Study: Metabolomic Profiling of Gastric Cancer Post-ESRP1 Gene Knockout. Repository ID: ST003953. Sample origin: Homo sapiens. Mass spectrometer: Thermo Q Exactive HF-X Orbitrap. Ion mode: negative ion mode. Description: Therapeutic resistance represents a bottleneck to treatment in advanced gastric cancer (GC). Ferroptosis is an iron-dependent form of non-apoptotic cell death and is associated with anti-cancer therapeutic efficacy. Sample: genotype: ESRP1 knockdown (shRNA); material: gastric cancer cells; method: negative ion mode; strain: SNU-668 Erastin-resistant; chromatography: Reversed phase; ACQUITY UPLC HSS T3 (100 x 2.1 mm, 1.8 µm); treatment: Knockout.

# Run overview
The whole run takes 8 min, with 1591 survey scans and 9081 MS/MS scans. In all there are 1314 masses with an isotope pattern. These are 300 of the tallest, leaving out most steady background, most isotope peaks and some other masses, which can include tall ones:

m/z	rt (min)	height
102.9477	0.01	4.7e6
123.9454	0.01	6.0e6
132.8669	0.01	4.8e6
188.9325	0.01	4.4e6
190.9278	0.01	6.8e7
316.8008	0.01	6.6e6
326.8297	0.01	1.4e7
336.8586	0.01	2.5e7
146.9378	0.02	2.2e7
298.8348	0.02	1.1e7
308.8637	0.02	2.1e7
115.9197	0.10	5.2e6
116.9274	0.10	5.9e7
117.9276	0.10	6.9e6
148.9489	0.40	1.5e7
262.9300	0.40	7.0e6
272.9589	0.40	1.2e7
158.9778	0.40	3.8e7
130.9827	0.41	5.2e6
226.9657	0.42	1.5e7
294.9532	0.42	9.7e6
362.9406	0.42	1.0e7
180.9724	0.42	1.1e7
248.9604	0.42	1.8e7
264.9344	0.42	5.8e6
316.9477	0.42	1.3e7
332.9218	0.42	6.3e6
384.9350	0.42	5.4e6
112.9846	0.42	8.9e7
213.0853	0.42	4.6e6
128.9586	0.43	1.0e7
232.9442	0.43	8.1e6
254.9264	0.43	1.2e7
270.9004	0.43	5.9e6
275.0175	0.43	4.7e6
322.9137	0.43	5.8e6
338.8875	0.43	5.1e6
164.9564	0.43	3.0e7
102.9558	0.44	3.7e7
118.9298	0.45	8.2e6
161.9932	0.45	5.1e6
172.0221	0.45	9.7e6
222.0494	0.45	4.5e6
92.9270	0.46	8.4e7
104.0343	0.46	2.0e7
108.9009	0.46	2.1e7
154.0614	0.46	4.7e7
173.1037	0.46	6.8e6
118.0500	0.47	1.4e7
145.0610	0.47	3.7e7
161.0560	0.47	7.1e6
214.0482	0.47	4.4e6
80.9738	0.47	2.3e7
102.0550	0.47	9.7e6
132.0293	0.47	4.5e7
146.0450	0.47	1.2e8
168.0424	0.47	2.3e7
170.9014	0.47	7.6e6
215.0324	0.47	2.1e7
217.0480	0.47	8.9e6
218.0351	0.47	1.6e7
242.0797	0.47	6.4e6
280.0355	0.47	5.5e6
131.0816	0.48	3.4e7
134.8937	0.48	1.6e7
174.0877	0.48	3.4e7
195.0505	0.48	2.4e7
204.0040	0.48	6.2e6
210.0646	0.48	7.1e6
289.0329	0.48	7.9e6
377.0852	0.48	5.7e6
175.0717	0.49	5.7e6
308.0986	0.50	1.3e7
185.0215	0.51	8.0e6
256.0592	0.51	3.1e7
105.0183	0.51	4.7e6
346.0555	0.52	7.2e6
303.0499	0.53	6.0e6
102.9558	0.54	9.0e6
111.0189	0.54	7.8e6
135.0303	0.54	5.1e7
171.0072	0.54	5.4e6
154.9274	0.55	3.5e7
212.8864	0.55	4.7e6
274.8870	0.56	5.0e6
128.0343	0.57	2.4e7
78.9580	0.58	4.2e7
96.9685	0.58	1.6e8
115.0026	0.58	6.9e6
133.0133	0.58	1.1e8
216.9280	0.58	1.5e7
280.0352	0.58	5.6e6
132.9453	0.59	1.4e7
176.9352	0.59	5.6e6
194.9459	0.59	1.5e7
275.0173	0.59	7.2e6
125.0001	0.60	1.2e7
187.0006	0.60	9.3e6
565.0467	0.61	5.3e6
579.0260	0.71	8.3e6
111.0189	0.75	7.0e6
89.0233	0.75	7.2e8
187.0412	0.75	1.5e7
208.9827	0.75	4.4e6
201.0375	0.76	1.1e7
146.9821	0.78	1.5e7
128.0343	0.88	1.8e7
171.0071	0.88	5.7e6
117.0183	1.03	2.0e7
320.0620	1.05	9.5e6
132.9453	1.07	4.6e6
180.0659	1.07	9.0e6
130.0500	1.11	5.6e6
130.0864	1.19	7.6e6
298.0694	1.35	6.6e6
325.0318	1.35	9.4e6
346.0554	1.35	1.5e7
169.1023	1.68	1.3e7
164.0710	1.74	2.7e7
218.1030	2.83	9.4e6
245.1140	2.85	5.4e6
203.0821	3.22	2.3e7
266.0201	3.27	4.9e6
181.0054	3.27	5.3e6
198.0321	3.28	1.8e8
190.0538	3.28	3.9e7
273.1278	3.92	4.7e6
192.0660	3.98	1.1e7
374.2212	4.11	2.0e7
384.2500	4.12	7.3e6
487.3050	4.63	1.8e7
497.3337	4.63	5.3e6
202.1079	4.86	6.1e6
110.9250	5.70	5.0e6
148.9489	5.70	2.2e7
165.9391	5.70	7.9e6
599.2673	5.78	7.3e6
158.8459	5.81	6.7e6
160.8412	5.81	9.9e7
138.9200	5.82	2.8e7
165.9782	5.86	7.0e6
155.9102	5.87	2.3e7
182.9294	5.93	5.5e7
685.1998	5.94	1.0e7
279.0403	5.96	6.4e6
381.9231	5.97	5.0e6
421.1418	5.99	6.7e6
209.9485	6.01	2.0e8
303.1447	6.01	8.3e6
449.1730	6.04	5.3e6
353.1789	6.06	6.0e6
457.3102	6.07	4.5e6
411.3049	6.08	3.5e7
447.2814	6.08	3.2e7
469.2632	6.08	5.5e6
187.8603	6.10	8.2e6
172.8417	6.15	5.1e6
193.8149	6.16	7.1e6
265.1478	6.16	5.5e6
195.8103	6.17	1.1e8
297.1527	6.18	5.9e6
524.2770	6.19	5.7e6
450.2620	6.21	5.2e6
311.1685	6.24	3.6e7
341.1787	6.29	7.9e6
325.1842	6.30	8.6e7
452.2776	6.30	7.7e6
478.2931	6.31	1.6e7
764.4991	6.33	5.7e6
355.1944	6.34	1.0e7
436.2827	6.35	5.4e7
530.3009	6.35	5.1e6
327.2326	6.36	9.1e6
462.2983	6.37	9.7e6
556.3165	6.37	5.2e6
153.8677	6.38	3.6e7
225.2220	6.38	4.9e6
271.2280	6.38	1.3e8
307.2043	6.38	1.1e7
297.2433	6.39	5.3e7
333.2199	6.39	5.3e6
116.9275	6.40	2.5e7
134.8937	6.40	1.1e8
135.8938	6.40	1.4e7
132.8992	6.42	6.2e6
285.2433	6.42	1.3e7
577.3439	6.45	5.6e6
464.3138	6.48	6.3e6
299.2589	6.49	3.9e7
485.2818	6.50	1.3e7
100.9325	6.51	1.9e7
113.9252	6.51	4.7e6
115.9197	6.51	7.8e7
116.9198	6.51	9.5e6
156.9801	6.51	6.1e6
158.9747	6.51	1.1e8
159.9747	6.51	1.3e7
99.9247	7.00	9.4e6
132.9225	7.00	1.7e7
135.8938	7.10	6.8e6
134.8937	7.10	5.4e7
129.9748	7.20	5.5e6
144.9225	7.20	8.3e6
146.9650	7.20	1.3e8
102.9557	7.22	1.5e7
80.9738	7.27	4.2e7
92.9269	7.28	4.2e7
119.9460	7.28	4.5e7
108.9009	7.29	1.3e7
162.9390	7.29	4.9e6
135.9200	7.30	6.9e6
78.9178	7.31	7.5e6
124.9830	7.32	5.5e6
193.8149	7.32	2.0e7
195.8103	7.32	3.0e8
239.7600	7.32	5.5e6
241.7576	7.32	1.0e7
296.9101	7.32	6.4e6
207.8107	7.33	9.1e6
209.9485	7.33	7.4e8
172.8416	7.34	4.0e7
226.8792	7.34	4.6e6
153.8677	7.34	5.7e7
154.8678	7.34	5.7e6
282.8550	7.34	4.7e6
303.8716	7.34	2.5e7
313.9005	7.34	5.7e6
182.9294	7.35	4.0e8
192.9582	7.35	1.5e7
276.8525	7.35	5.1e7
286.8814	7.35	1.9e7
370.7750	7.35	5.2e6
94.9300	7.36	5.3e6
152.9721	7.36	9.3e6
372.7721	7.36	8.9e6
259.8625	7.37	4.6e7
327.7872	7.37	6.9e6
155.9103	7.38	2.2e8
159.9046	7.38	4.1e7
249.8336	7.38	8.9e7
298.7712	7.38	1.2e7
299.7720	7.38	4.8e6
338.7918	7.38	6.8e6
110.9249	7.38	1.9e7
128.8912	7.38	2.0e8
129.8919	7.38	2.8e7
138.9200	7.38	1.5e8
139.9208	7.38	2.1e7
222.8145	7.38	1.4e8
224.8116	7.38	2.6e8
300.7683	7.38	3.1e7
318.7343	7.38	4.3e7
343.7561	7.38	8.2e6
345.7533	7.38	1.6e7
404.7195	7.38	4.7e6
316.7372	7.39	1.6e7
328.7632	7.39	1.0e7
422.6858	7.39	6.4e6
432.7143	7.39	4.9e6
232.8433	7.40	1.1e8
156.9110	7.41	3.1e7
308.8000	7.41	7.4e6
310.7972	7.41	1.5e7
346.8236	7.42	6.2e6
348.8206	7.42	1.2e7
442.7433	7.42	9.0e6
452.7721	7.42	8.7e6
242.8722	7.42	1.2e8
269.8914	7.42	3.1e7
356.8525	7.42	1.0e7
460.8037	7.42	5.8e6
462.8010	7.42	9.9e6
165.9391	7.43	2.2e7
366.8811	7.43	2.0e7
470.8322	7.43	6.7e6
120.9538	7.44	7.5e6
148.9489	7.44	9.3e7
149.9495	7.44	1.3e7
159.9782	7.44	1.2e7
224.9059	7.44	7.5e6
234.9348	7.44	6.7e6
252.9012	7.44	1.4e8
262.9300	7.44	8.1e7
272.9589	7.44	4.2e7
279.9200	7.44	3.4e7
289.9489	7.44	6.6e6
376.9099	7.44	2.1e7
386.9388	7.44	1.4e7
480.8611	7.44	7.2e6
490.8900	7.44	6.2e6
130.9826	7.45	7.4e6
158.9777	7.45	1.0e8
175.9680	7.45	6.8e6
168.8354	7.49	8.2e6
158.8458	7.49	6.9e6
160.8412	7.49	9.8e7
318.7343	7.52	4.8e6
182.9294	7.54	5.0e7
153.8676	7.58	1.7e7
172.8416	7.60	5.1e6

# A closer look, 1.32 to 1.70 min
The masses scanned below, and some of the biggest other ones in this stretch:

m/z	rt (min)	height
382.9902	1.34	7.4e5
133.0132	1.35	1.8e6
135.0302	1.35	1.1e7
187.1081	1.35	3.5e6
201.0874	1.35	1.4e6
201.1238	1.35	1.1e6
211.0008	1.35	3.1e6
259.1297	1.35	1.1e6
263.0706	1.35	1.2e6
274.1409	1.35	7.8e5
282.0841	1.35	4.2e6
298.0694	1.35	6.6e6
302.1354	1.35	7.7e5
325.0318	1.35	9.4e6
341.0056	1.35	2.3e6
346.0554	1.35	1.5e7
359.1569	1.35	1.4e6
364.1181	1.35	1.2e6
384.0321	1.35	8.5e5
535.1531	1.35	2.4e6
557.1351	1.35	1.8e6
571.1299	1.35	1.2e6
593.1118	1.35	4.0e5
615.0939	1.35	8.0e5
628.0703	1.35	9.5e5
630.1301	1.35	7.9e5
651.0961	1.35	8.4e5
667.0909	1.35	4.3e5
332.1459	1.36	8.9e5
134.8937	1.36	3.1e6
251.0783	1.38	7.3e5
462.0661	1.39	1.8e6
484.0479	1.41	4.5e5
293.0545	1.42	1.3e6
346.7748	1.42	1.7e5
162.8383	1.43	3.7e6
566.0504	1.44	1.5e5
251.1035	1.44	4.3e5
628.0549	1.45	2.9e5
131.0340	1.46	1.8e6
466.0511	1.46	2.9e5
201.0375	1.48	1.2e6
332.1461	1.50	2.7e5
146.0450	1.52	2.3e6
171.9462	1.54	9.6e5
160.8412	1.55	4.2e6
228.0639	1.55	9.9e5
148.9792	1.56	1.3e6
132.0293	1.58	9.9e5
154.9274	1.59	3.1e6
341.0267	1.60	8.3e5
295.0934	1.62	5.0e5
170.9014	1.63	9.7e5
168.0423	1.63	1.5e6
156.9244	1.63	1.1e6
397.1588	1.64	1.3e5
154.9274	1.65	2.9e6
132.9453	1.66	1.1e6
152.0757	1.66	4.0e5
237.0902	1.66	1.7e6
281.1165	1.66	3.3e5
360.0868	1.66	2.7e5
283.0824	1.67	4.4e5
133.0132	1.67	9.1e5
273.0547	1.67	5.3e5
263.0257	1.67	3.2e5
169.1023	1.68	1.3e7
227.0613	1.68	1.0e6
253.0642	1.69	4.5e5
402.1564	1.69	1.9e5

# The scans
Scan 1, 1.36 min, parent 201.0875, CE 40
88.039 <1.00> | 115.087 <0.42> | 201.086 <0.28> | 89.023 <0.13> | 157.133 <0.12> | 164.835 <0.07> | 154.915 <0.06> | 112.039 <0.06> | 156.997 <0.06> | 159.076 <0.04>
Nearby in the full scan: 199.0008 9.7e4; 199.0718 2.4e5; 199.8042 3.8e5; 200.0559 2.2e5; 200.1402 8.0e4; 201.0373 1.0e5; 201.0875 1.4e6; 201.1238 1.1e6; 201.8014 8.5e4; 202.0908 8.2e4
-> Tentatively 2-[[(2S)-2-acetamidopropanoyl]amino]propanoic acid, CC(=O)NC(C)C(=O)NC(C)C(=O)O or a related isomer (C8H14N2O4, [M-H]-). Likely class: Carboxylic acids and derivatives.
Peaks:
88.039: C3H6NO2-
89.023: C3H5O3-
112.039: C5H6NO2- (C3H7NO2 lost)
115.087: C5H11N2O- (C3H2O3 lost)
159.076: C6H11N2O3- (C2H2O lost)
201.086: precursor

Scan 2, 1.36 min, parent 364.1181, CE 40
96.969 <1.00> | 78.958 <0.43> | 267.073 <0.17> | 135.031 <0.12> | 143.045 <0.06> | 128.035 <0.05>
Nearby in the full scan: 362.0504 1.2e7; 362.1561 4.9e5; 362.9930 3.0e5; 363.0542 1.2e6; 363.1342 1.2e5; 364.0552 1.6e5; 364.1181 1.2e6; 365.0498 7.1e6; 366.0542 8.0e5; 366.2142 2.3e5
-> Unassigned.

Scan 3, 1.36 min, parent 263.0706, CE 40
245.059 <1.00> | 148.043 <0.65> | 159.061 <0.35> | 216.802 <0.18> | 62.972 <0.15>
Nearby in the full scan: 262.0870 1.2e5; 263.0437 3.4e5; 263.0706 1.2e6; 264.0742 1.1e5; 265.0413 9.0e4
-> Likely formula C9H16N2O5S ([M-H]-, ion C9H15N2O5S-). This scan alone may not settle the call.
Possible structures for C9H16N2O5S [M-H]- (probability):
44% Asp-Met, CSCCC(NC(=O)C(N)CC(=O)O)C(=O)O
56% none of these
Peaks:
148.043: C5H10NO2S-
245.059: C9H13N2O4S- (H2O lost)

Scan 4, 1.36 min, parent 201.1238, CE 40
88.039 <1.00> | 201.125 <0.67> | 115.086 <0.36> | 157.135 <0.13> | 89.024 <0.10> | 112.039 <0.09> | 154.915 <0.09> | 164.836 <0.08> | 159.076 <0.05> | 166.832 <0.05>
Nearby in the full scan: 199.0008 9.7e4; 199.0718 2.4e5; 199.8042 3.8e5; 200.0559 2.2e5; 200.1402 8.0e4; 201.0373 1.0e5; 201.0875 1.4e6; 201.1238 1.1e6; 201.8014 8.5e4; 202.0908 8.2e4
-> Likely formula C9H18N2O3 ([M-H]-, ion C9H17N2O3-). Likely class: Carboxylic acids and derivatives.
Possible structures for C9H18N2O3 [M-H]- (probability):
17% 2-[2-(propan-2-ylamino)propanoylamino]propanoic acid, CC(C)NC(C)C(=O)NC(C)C(=O)O
15% Leu-ala, CC(C)CC(N)C(=O)NC(C)C(=O)O
6% H-ile-ala-oh, CCC(C)C(N)C(=O)NC(C)C(=O)O
5% 2-[2-(propylamino)propanoylamino]propanoic acid, CCCNC(C)C(=O)NC(C)C(=O)O
57% none of these
Peaks:
88.039: C3H6NO2-
89.024: C3H5O3-
112.039: C5H6NO2- (C4H11NO lost)
115.086: C5H11N2O- (C4H6O2 lost)
159.076: C6H11N2O3- (C3H6 lost)
201.125: precursor

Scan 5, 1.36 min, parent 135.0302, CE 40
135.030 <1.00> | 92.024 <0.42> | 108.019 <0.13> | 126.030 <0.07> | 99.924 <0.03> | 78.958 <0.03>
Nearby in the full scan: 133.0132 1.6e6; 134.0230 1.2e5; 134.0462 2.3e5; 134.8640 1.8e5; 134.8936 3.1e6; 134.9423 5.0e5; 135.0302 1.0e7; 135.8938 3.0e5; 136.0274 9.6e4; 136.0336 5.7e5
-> Best ion formula, uncertain: C4H7O5-. Another ion of the same compound would help confirm this.

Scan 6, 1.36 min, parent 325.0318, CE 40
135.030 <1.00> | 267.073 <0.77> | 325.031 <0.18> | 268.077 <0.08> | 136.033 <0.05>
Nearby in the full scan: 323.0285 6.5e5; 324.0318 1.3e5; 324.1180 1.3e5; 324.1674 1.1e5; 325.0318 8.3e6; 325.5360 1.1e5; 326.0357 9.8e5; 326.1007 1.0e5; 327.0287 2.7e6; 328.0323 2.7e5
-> The ion is C10H11ClN4NaO5-. Another ion of the same compound would help confirm this.
Peaks:
135.030: C5H3N4O-
325.031: precursor

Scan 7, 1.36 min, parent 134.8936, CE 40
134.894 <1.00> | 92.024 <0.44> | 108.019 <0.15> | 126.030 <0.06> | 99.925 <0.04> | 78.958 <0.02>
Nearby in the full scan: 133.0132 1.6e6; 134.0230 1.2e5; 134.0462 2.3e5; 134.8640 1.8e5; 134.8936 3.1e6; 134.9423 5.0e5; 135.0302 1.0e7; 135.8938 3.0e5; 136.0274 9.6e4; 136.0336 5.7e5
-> Unassigned. The spectrum may be mixed.

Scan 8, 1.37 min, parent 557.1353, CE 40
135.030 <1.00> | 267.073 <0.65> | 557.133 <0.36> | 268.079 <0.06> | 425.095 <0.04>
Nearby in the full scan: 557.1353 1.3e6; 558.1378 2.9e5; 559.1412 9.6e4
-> The ion is C20H22N8NaO10-. Another ion of the same compound would help confirm this.
Peaks:
135.030: C5H3N4O-
557.133: precursor

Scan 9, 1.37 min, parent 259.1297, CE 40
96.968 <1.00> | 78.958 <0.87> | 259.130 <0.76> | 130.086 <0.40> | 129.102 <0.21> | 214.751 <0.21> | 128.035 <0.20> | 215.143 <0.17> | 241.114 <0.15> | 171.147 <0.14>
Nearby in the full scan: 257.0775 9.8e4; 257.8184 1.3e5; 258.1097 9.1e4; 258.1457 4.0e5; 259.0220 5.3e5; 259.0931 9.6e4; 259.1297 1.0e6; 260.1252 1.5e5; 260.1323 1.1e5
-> Mass differences fit C5H7NO3 to 130.086.

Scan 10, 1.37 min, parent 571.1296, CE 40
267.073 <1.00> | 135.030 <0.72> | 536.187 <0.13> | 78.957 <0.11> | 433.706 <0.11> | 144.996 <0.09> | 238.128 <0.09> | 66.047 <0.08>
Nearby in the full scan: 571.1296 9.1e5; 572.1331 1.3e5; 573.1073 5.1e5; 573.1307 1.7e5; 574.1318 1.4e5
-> The ion is C20H24ClN8O10-. Another ion of the same compound would help confirm this.

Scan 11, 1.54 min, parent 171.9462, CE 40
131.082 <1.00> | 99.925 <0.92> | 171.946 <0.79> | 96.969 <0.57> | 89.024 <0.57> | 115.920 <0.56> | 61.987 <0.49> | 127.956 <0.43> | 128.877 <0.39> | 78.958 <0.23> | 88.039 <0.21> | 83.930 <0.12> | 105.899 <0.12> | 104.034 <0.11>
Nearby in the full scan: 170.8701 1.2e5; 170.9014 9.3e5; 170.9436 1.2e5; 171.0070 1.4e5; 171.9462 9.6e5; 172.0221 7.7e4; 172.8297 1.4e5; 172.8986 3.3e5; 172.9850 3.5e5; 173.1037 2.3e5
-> Likely inorganic or metal-containing ion.

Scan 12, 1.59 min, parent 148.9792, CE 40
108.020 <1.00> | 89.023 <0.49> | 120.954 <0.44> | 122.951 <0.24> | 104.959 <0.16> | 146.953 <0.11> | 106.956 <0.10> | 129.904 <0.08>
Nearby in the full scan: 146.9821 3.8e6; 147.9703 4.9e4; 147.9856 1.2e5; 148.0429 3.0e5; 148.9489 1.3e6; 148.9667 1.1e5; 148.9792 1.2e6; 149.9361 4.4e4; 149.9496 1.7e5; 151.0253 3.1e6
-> Unknown. The spectrum may be mixed.

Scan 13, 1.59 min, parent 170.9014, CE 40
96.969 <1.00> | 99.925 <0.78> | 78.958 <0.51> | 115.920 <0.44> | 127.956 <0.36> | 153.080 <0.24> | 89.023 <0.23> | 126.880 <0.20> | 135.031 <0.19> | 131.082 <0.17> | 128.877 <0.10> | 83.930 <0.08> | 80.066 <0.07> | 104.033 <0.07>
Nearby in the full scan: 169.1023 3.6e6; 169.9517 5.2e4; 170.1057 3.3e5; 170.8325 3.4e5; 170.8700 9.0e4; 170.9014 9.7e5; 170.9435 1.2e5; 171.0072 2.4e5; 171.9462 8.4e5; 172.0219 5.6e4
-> Likely inorganic or metal-containing ion. The spectrum may be mixed.

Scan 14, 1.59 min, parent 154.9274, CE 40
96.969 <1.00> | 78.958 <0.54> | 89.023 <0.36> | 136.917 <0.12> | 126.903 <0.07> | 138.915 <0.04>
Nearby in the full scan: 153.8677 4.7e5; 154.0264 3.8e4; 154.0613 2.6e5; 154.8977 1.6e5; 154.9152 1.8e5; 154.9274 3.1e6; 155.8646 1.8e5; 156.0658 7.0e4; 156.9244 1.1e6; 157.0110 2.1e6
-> Likely inorganic or metal-containing ion.

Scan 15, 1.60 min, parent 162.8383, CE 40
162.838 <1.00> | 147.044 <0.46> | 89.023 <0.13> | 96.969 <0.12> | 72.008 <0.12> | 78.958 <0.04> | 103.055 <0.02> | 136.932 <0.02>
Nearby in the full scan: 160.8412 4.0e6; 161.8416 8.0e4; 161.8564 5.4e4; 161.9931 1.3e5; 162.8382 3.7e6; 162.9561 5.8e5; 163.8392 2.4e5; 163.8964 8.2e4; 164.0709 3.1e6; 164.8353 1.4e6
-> Not annotated.

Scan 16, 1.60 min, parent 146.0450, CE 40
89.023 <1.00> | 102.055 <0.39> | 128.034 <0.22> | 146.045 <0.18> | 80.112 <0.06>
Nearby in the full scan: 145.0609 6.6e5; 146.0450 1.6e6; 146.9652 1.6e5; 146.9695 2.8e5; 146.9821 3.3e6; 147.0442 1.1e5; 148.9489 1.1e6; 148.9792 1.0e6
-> Likely formula C5H9NO4 ([M-H]-, ion C5H8NO4-).
Possible structures for C5H9NO4 [M-H]- (probability):
39% glutamic acid, NC(CCC(=O)O)C(=O)O
61% none of these
Peaks:
89.023: C3H5O3- (C2H3NO lost)
102.055: C4H8NO2- (CO2 lost)
128.034: C5H6NO3- (H2O lost)
146.045: precursor

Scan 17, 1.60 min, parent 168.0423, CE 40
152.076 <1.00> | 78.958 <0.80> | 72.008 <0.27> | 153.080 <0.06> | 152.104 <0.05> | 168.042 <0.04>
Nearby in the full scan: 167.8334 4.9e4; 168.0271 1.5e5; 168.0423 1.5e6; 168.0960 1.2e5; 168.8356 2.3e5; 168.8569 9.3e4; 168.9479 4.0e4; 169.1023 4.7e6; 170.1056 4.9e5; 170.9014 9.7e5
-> Best ion formula, uncertain: C4H11NO4P-. This scan alone may not settle the call.

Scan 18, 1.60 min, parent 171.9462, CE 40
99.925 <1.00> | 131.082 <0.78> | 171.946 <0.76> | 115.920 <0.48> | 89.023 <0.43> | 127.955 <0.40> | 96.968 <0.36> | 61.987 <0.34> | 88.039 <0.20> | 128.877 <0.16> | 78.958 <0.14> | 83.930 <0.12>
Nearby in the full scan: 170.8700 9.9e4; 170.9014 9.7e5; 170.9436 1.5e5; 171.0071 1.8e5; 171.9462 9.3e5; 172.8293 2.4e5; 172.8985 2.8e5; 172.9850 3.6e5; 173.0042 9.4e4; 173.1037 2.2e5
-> Likely inorganic or metal-containing ion.

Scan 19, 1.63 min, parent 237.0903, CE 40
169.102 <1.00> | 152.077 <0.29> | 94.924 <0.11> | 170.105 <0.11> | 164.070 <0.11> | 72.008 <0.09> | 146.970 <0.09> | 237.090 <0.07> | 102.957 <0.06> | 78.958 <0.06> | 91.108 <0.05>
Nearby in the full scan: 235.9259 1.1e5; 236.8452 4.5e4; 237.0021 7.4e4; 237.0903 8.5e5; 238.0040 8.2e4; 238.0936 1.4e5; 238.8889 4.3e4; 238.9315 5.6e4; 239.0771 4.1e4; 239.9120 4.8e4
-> No confident match or formula.

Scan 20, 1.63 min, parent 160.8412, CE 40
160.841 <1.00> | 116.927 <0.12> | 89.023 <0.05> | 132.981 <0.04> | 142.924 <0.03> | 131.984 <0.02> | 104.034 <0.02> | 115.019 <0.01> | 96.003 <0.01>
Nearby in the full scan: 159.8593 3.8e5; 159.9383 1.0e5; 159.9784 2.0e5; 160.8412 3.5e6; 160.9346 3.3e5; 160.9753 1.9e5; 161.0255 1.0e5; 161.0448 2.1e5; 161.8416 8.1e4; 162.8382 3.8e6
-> Likely inorganic or metal-containing ion.

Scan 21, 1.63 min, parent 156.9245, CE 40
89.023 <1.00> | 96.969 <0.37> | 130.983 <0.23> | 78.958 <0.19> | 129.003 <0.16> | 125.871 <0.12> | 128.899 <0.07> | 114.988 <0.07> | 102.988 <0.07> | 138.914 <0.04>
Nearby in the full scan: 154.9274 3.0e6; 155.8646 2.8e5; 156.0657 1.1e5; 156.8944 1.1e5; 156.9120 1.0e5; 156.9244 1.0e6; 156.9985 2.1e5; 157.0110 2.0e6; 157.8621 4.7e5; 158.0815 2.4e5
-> Likely inorganic or metal-containing ion. The spectrum may be mixed.

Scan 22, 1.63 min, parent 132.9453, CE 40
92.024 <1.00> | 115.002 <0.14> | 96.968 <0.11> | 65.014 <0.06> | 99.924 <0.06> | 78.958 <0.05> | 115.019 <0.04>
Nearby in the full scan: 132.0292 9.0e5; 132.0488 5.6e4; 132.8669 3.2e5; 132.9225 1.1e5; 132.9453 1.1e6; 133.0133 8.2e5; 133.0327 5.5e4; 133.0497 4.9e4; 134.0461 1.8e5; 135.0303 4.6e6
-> No annotation. The spectrum may be mixed.

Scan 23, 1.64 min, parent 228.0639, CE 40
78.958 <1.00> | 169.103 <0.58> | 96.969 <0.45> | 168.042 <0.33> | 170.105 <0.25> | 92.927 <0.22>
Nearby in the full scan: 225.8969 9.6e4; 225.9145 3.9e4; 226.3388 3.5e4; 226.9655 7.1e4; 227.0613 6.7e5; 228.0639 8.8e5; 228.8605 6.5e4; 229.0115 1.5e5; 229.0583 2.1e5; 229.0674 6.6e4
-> Best ion formula, uncertain: C6H15NO6P-. This scan alone may not settle the call.
Peaks:
78.958: O3P-
96.969: H2O4P-
168.042: C4H11NO4P- (C2H4O2 lost)

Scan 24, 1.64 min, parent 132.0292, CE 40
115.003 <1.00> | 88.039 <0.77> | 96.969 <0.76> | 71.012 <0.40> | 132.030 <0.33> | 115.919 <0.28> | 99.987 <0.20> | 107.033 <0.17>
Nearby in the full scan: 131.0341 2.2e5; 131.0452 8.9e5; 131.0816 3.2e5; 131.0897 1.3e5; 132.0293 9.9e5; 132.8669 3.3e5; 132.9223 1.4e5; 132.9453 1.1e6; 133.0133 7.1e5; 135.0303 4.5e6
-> Mass differences fit NH3 to 115.003, CO2 to 88.039.

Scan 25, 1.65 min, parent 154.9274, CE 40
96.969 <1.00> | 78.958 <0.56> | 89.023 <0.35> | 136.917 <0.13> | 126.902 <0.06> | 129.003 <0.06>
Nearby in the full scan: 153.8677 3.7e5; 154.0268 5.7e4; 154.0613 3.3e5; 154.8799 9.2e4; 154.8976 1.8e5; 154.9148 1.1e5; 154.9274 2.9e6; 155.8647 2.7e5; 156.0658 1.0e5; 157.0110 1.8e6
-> Likely inorganic or metal-containing ion.

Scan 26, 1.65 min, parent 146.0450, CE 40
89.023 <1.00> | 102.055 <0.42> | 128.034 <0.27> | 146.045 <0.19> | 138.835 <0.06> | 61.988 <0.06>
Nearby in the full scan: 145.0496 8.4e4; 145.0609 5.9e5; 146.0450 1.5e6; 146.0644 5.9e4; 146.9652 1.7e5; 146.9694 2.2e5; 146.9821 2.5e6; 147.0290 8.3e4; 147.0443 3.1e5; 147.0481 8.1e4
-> Likely formula C5H9NO4 ([M-H]-, ion C5H8NO4-).
Possible structures for C5H9NO4 [M-H]- (probability):
39% glutamic acid, NC(CCC(=O)O)C(=O)O
61% none of these
Peaks:
89.023: C3H5O3- (C2H3NO lost)
102.055: C4H8NO2- (CO2 lost)
128.034: C5H6NO3- (H2O lost)
146.045: precursor

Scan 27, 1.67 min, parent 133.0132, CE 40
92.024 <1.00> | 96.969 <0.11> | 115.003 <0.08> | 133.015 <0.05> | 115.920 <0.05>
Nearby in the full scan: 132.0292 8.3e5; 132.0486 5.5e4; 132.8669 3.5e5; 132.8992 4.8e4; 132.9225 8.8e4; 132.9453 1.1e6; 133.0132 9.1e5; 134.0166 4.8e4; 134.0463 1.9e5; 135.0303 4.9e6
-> No confident match or formula. The spectrum may be mixed.

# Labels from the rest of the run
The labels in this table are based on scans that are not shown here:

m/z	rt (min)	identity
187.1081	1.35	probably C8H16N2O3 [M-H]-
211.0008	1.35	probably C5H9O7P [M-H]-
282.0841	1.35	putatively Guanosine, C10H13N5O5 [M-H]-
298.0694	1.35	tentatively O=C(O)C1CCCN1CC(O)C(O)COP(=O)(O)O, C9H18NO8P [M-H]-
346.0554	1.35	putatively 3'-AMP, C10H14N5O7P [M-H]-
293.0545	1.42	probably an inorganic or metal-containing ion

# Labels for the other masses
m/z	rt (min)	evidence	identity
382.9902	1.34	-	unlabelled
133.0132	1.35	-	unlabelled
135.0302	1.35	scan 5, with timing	C4H7O5-, probably an in-source fragment of the molecule that gives 325.0318 (C10H11ClN4NaO5-)
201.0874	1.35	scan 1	tentatively 2-[[(2S)-2-acetamidopropanoyl]amino]propanoic acid or an isomer, C8H14N2O4 [M-H]-
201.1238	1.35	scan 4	probably C9H18N2O3 [M-H]-
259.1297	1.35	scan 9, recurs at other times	unlabelled (perhaps background, or a peak's tail)
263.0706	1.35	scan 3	probably C9H16N2O5S [M-H]-
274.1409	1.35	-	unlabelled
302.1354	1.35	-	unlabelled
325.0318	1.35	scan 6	probably C10H11ClN4NaO5-
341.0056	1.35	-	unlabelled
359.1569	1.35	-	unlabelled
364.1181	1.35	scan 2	unlabelled
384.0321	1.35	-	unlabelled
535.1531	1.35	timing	probably [M-H]- of the molecule that gives 571.1299 (C20H24N8O10)
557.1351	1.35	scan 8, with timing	probably [M+Na-2H]- of the molecule that gives 571.1299 (C20H24N8O10)
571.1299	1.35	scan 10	probably C20H24ClN8O10-, which with 535.1531 and 557.1351 fits [M+Cl]- of C20H24N8O10
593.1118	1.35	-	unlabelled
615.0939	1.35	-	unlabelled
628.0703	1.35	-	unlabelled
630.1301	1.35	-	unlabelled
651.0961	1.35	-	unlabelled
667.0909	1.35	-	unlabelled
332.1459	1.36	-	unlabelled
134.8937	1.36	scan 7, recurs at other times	unlabelled (perhaps background, or a peak's tail)
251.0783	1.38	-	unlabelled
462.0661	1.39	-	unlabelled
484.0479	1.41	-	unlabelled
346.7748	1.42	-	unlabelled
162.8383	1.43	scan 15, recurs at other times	unlabelled (perhaps background, or a peak's tail)
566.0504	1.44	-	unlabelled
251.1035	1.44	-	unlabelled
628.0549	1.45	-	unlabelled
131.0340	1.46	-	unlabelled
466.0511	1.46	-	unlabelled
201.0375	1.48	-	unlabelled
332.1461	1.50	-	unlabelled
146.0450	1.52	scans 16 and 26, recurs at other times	probably C5H9NO4 [M-H]- (perhaps background, or a peak's tail)
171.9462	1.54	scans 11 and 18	probably an inorganic or metal-containing ion
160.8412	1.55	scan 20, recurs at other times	probably an inorganic or metal-containing ion (perhaps background, or a peak's tail)
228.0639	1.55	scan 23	tentatively C6H15NO6P-
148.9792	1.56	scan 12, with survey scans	probably an isotope peak of 146.9821
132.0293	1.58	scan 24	unlabelled
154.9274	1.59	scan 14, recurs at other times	probably an inorganic or metal-containing ion (perhaps background, or a peak's tail)
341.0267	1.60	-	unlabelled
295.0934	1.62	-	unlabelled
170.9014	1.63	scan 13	probably an inorganic or metal-containing ion
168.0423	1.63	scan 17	tentatively C4H11NO4P-
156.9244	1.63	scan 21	probably an inorganic or metal-containing ion
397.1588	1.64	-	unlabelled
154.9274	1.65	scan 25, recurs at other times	probably an inorganic or metal-containing ion (perhaps background, or a peak's tail)
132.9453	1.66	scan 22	unlabelled
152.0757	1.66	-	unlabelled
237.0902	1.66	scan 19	unlabelled
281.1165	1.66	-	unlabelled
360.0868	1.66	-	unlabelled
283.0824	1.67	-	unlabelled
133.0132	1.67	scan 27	unlabelled
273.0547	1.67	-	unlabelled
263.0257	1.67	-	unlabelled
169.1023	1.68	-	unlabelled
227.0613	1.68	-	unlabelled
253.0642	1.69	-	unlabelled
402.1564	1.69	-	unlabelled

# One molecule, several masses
- At 1.35 min, 3 masses probably come from one molecule, C20H24N8O10: 571.1299 [M+Cl]-, 535.1531 [M-H]- and 557.1351 [M+Na-2H]-.